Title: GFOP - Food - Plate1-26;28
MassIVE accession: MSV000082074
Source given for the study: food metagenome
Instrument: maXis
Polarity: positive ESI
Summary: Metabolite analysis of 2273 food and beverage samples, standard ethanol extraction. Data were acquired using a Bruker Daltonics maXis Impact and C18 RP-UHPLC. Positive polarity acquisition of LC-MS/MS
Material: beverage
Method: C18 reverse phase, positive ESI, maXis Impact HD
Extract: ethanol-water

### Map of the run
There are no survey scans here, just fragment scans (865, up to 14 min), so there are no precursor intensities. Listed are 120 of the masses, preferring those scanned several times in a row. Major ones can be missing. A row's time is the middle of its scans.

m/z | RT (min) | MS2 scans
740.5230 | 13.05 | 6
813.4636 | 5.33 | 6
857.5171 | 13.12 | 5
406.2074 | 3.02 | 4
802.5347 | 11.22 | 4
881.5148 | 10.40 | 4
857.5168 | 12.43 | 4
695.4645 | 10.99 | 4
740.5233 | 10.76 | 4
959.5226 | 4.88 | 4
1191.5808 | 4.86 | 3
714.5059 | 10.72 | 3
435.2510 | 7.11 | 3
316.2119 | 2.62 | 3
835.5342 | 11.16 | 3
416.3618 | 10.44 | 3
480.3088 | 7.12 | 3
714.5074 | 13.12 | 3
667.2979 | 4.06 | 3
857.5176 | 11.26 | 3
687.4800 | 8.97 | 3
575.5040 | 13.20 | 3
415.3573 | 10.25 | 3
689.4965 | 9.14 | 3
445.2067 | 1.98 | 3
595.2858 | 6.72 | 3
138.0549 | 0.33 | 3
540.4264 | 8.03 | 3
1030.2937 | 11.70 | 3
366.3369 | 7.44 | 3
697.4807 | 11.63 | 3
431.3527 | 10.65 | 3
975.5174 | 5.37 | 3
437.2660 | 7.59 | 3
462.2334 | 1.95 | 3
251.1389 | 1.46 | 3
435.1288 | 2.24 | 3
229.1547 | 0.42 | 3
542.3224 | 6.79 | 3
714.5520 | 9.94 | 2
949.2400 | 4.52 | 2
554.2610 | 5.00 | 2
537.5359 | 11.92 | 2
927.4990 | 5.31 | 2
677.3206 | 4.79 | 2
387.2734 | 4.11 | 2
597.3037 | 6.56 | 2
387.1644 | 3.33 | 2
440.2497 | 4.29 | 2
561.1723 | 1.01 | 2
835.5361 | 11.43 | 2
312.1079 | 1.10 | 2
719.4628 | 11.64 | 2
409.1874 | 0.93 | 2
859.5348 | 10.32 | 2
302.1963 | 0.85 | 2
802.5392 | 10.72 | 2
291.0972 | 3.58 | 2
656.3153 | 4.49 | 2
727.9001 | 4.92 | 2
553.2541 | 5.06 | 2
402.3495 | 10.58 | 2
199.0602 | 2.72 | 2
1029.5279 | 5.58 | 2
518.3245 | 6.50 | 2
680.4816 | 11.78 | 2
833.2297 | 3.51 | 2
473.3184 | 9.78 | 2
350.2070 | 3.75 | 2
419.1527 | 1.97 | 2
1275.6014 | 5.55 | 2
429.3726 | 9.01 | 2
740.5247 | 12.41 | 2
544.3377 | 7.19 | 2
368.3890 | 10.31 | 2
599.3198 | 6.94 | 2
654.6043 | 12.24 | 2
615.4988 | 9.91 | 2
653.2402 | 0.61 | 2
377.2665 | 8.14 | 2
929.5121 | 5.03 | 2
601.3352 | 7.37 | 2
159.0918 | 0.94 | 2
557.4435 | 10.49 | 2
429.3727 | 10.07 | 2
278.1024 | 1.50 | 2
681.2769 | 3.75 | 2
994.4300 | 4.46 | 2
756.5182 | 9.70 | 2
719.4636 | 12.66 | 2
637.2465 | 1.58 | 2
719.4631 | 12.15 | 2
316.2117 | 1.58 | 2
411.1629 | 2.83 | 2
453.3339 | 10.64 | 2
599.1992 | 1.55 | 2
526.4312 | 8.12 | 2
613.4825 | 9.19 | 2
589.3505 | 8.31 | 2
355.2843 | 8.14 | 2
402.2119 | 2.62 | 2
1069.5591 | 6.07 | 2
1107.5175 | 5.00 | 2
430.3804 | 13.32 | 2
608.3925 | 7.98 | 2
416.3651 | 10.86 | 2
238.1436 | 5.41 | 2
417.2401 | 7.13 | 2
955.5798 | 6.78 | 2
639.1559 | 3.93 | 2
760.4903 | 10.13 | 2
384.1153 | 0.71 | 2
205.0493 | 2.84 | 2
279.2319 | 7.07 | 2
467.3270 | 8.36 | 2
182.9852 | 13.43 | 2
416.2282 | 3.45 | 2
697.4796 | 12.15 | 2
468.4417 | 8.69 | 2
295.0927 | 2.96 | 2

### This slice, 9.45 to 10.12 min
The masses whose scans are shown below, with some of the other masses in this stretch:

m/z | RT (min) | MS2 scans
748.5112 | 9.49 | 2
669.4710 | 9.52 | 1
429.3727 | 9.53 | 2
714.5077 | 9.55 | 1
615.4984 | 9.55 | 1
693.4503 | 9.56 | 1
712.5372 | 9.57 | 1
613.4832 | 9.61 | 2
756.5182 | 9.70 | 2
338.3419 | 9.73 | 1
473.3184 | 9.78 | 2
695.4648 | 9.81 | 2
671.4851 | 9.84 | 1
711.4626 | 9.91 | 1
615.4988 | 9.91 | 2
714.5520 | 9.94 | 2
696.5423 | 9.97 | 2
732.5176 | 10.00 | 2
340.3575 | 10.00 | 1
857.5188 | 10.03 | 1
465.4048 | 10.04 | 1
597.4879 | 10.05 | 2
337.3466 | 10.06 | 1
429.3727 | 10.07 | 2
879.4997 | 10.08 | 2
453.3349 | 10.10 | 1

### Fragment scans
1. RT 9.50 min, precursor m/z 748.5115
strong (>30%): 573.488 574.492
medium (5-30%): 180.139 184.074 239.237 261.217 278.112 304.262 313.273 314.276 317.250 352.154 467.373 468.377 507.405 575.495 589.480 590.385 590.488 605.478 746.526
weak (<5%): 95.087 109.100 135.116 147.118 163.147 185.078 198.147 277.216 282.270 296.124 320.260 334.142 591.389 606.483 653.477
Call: C39H75NO10P+; most likely C39H74NO10P as [M+H]+. No structure assigned. Class: Glycerophospholipids.
Annotated peaks:
605.478 C37H65O6+
573.488 C37H65O4+
507.405 C31H55O5+
467.373 C28H51O5+
352.154 C21H22NO4+
313.273 C19H37O3+
277.216 C18H29O2+
239.237 C16H31O+
180.139 C11H18NO+
135.116 C10H15+

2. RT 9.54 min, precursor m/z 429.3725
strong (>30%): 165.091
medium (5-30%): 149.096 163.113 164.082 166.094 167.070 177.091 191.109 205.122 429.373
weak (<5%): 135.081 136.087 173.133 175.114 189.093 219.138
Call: C29H49O2+; most likely C29H48O2 as [M+H]+. No structure assigned. Class: Prenol lipids.
Annotated peaks:
429.373 precursor
219.138 C14H19O2+
205.122 C13H17O2+
177.091 C11H13O2+
165.091 C10H13O2+
163.113 C11H15O+
149.096 C10H13O+

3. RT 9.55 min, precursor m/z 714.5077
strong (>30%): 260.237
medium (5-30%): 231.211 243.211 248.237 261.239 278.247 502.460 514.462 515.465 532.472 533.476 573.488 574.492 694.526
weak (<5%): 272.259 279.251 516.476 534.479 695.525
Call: C39H73NO8P+; most likely C39H72NO8P as [M+H]+. No structure assigned. Class: Glycerophospholipids.
Annotated peaks:
573.488 C37H65O4+
532.472 C34H62NO3+
516.476 C34H62NO2+
514.462 C34H60NO2+
278.247 C18H32NO+
260.237 C18H30N+
248.237 C17H30N+
243.211 C18H27+
231.211 C17H27+

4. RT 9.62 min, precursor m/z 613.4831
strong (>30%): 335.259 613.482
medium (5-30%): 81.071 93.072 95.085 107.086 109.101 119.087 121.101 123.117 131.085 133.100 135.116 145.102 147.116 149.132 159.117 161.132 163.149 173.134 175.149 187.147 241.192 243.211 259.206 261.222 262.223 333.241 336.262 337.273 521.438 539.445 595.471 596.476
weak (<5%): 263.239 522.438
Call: C39H65O5+; most likely C39H64O5 as [M+H]+. No structure assigned. Class: Glycerolipids.
Annotated peaks:
613.482 precursor
595.471 C39H63O4+ (H2O lost)
539.445 C36H59O3+ (C3H6O2 lost)
337.273 C21H37O3+
335.259 C21H35O3+
261.222 C18H29O+
259.206 C18H27O+
243.211 C18H27+
175.149 C13H19+
163.149 C12H19+
161.132 C12H17+
159.117 C12H15+
149.132 C11H17+
147.116 C11H15+
145.102 C11H13+
135.116 C10H15+
131.085 C10H11+
123.117 C9H15+
121.101 C9H13+
109.101 C8H13+
107.086 C8H11+
95.085 C7H11+
81.071 C6H9+

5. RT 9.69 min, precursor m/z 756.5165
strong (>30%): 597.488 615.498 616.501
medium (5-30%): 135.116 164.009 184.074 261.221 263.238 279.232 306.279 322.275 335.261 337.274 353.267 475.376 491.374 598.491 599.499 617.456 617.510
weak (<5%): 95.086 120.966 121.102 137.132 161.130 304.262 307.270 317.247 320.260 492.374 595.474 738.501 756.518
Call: Ion formula C41H75NO9P+; adduct and structure open. Class: Glycerophospholipids.
Annotated peaks:
756.518 precursor
617.456 C34H66O7P+
615.498 C39H67O5+
595.474 C39H63O4+
491.374 C30H51O5+
353.267 C21H37O4+
337.274 C21H37O3+
322.275 C20H36NO2+
306.279 C20H36NO+
279.232 C18H31O2+
263.238 C18H31O+
261.221 C18H29O+
184.074 C5H15NO4P+
135.116 C10H15+
95.086 C7H11+

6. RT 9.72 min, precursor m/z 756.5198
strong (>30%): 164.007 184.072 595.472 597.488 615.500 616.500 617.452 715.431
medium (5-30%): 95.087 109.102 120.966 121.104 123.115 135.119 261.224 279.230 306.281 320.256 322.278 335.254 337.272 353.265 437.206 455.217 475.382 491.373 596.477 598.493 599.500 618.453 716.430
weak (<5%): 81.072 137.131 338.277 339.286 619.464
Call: Best ion formula, uncertain: C41H75NO9P+.
Annotated peaks:
616.500 C39H69O3P+•
615.500 C39H67O5+
491.373 C30H51O5+
109.102 C8H13+

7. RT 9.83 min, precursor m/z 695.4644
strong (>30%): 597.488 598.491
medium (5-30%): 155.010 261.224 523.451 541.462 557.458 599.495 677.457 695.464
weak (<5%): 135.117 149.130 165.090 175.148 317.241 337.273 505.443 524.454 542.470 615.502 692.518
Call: C39H68O8P+; most likely C39H67O8P as [M+H]+. No structure assigned. Class: Glycerophospholipids.
Annotated peaks:
695.464 precursor
597.488 C39H65O4+ (H3PO4 lost)
557.458 C36H61O4+
541.462 C36H61O3+
155.010 C3H8O5P+

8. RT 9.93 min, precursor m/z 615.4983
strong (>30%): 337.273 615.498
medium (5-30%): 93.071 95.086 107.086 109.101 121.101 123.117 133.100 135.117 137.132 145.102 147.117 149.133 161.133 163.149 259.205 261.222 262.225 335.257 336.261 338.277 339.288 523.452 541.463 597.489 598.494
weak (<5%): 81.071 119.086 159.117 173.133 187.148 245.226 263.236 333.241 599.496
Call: Best ion formula, uncertain: C39H67O5+.
Annotated peaks:
615.498 precursor
597.489 C39H65O4+ (H2O lost)
541.463 C36H61O3+ (C3H6O2 lost)
523.452 C36H59O2+ (C3H8O3 lost)
339.288 C21H39O3+
337.273 C21H37O3+
335.257 C21H35O3+
263.236 C18H31O+
261.222 C18H29O+
259.205 C18H27O+
245.226 C18H29+
187.148 C14H19+
173.133 C13H17+
163.149 C12H19+
161.133 C12H17+
159.117 C12H15+
149.133 C11H17+
147.117 C11H15+
145.102 C11H13+
137.132 C10H17+
135.117 C10H15+
133.100 C10H13+
123.117 C9H15+
121.101 C9H13+
119.086 C9H11+
109.101 C8H13+
107.086 C8H11+
95.086 C7H11+
93.071 C7H9+
81.071 C6H9+

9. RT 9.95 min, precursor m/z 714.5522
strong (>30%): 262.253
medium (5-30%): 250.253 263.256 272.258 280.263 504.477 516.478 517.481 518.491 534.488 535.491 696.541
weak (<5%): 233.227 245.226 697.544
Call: A weak lead: HexCer 34:2;O3, C40H75NO9, [M+H]+.
Annotated peaks:
696.541 C40H74NO8+ (H2O lost)
534.488 C34H64NO3+
516.478 C34H62NO2+
504.477 C33H62NO2+
280.263 C18H34NO+
272.258 C16H34NO2+
262.253 C18H32N+
250.253 C17H32N+
245.226 C18H29+
233.227 C17H29+

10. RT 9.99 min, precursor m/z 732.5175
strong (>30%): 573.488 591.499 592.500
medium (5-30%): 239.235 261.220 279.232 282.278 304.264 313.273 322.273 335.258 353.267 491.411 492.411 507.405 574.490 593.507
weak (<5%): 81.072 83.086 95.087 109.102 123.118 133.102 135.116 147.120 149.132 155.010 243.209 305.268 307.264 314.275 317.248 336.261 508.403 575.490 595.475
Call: C39H75NO9P+; most likely C39H74NO9P as [M+H]+. No structure assigned. Class: Glycerophospholipids.
Annotated peaks:
593.507 C37H70O3P+
591.499 C37H67O5+
573.488 C37H65O4+
507.405 C31H55O5+
491.411 C31H55O4+
335.258 C21H35O3+
322.273 C20H36NO2+
313.273 C19H37O3+
304.264 C20H34NO+
282.278 C18H36NO+
279.232 C18H31O2+
123.118 C9H15+

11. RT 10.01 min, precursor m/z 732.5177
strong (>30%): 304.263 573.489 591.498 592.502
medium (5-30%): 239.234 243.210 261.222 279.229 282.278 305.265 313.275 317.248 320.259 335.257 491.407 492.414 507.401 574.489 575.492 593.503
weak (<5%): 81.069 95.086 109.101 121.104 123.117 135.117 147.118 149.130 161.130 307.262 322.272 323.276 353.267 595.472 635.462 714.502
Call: C39H75NO9P+; most likely C39H74NO9P as [M+H]+. No structure assigned. Class: Glycerophospholipids.
Annotated peaks:
591.498 C37H67O5+
573.489 C37H65O4+
335.257 C21H35O3+
320.259 C20H34NO2+
317.248 C21H33O2+
313.275 C19H37O3+
304.263 C20H34NO+
282.278 C18H36NO+
261.222 C18H29O+
243.210 C18H27+
135.117 C10H15+
109.101 C8H13+
95.086 C7H11+

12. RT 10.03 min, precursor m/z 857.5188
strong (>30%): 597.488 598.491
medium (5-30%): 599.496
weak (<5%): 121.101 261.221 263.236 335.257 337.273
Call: C45H78O13P+; most likely C45H77O13P as [M+H]+. No structure assigned. Class: Glycerophospholipids.
Annotated peaks:
337.273 C21H37O3+
263.236 C18H31O+

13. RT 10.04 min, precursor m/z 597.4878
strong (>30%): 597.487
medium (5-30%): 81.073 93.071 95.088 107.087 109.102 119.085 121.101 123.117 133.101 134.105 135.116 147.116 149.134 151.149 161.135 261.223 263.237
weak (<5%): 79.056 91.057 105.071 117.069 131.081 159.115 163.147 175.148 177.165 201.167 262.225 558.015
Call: Best ion formula, uncertain: C39H65O4+.
Annotated peaks:
597.487 precursor
263.237 C18H31O+
177.165 C13H21+
175.148 C13H19+
163.147 C12H19+
151.149 C11H19+
147.116 C11H15+
135.116 C10H15+
133.101 C10H13+
123.117 C9H15+
121.101 C9H13+
119.085 C9H11+
117.069 C9H9+
109.102 C8H13+
93.071 C7H9+

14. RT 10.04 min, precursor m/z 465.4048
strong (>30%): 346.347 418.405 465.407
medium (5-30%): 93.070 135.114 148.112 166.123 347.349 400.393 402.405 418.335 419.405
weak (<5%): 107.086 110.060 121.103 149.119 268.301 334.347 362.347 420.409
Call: Formula candidates: C28H53N2O3+, score 0.79. If right, neutral C28H52N2O3, [M+H]+. Assuming C28H53N2O3+: fragment formulas: 346.347 C24H44N+, 166.123 C10H16NO+, 148.112 C10H14N+, 135.114 C5H15N2O2+, 107.086 C8H11+, 93.070 C7H9+. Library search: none.

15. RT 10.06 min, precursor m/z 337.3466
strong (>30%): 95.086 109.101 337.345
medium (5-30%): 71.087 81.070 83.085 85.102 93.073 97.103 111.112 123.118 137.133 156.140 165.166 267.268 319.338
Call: Low-mass fragments fit 137.133 C10H17+, 123.118 C9H15+, 109.101 C8H13+, 83.085 C6H11+, 81.070 C6H9+. Formula: undetermined. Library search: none.

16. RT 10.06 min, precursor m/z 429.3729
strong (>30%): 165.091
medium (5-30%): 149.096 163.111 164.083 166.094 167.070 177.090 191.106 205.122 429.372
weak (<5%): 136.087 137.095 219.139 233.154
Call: C29H49O2+; most likely C29H48O2 as [M+H]+. No structure assigned. Class: Prenol lipids.
Annotated peaks:
429.372 precursor
205.122 C13H17O2+
177.090 C11H13O2+
165.091 C10H13O2+
164.083 C10H12O2+•
163.111 C11H15O+
149.096 C10H13O+

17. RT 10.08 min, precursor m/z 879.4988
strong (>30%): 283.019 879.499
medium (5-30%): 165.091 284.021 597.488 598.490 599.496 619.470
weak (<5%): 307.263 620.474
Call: Elutes with scan 12, and the two masses fit one molecule, C45H77O13P, as [M+H]+ there and [M+Na]+ here. Lipid PI 36:5 (C45H77O13P, [M+Na]+); chains and positions are not fixed.
Annotated peaks:
879.499 precursor
307.263 C20H35O2+
283.019 C6H13NaO9P+
165.091 C10H13O2+

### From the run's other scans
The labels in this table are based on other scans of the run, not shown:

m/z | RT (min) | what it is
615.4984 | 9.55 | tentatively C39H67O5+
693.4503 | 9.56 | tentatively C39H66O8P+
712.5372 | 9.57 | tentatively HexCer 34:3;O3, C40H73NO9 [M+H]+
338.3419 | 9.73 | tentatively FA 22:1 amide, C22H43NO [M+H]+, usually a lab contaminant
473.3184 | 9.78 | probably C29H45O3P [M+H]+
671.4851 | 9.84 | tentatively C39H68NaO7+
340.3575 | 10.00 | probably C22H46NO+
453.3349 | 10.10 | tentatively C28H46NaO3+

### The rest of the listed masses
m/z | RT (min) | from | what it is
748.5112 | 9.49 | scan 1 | probably C39H74NO10P [M+H]+
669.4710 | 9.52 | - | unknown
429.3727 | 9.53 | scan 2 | probably C29H48O2 [M+H]+
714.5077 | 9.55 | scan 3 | probably C39H72NO8P [M+H]+
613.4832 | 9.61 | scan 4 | probably C39H64O5 [M+H]+
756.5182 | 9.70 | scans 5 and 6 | C41H75NO9P+
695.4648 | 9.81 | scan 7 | probably C39H67O8P [M+H]+
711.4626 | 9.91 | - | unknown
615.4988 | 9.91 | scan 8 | tentatively C39H67O5+
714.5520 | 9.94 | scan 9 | tentatively HexCer 34:2;O3, C40H75NO9 [M+H]+
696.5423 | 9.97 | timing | probably [M+H-H2O]+ of the molecule that gives 714.5520 (tentatively HexCer 34:2;O3)
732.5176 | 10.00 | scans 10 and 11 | probably C39H74NO9P [M+H]+
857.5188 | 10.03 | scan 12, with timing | probably [M+H]+ of the molecule that gives 879.4997 (PI 36:5)
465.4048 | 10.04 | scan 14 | unknown
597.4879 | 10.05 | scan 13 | tentatively C39H65O4+
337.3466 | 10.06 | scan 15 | unknown
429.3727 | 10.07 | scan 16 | probably C29H48O2 [M+H]+
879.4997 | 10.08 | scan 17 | PI 36:5, C45H77O13P [M+Na]+

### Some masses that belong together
- At 9.94 min, 2 masses probably come from one molecule, tentatively HexCer 34:2;O3 (C40H75NO9): 714.5520 [M+H]+ and 696.5423 [M+H-H2O]+.
- At 10.08 min, 2 masses probably come from one molecule, PI 36:5 (C45H77O13P): 879.4997 [M+Na]+ and 857.5188 [M+H]+.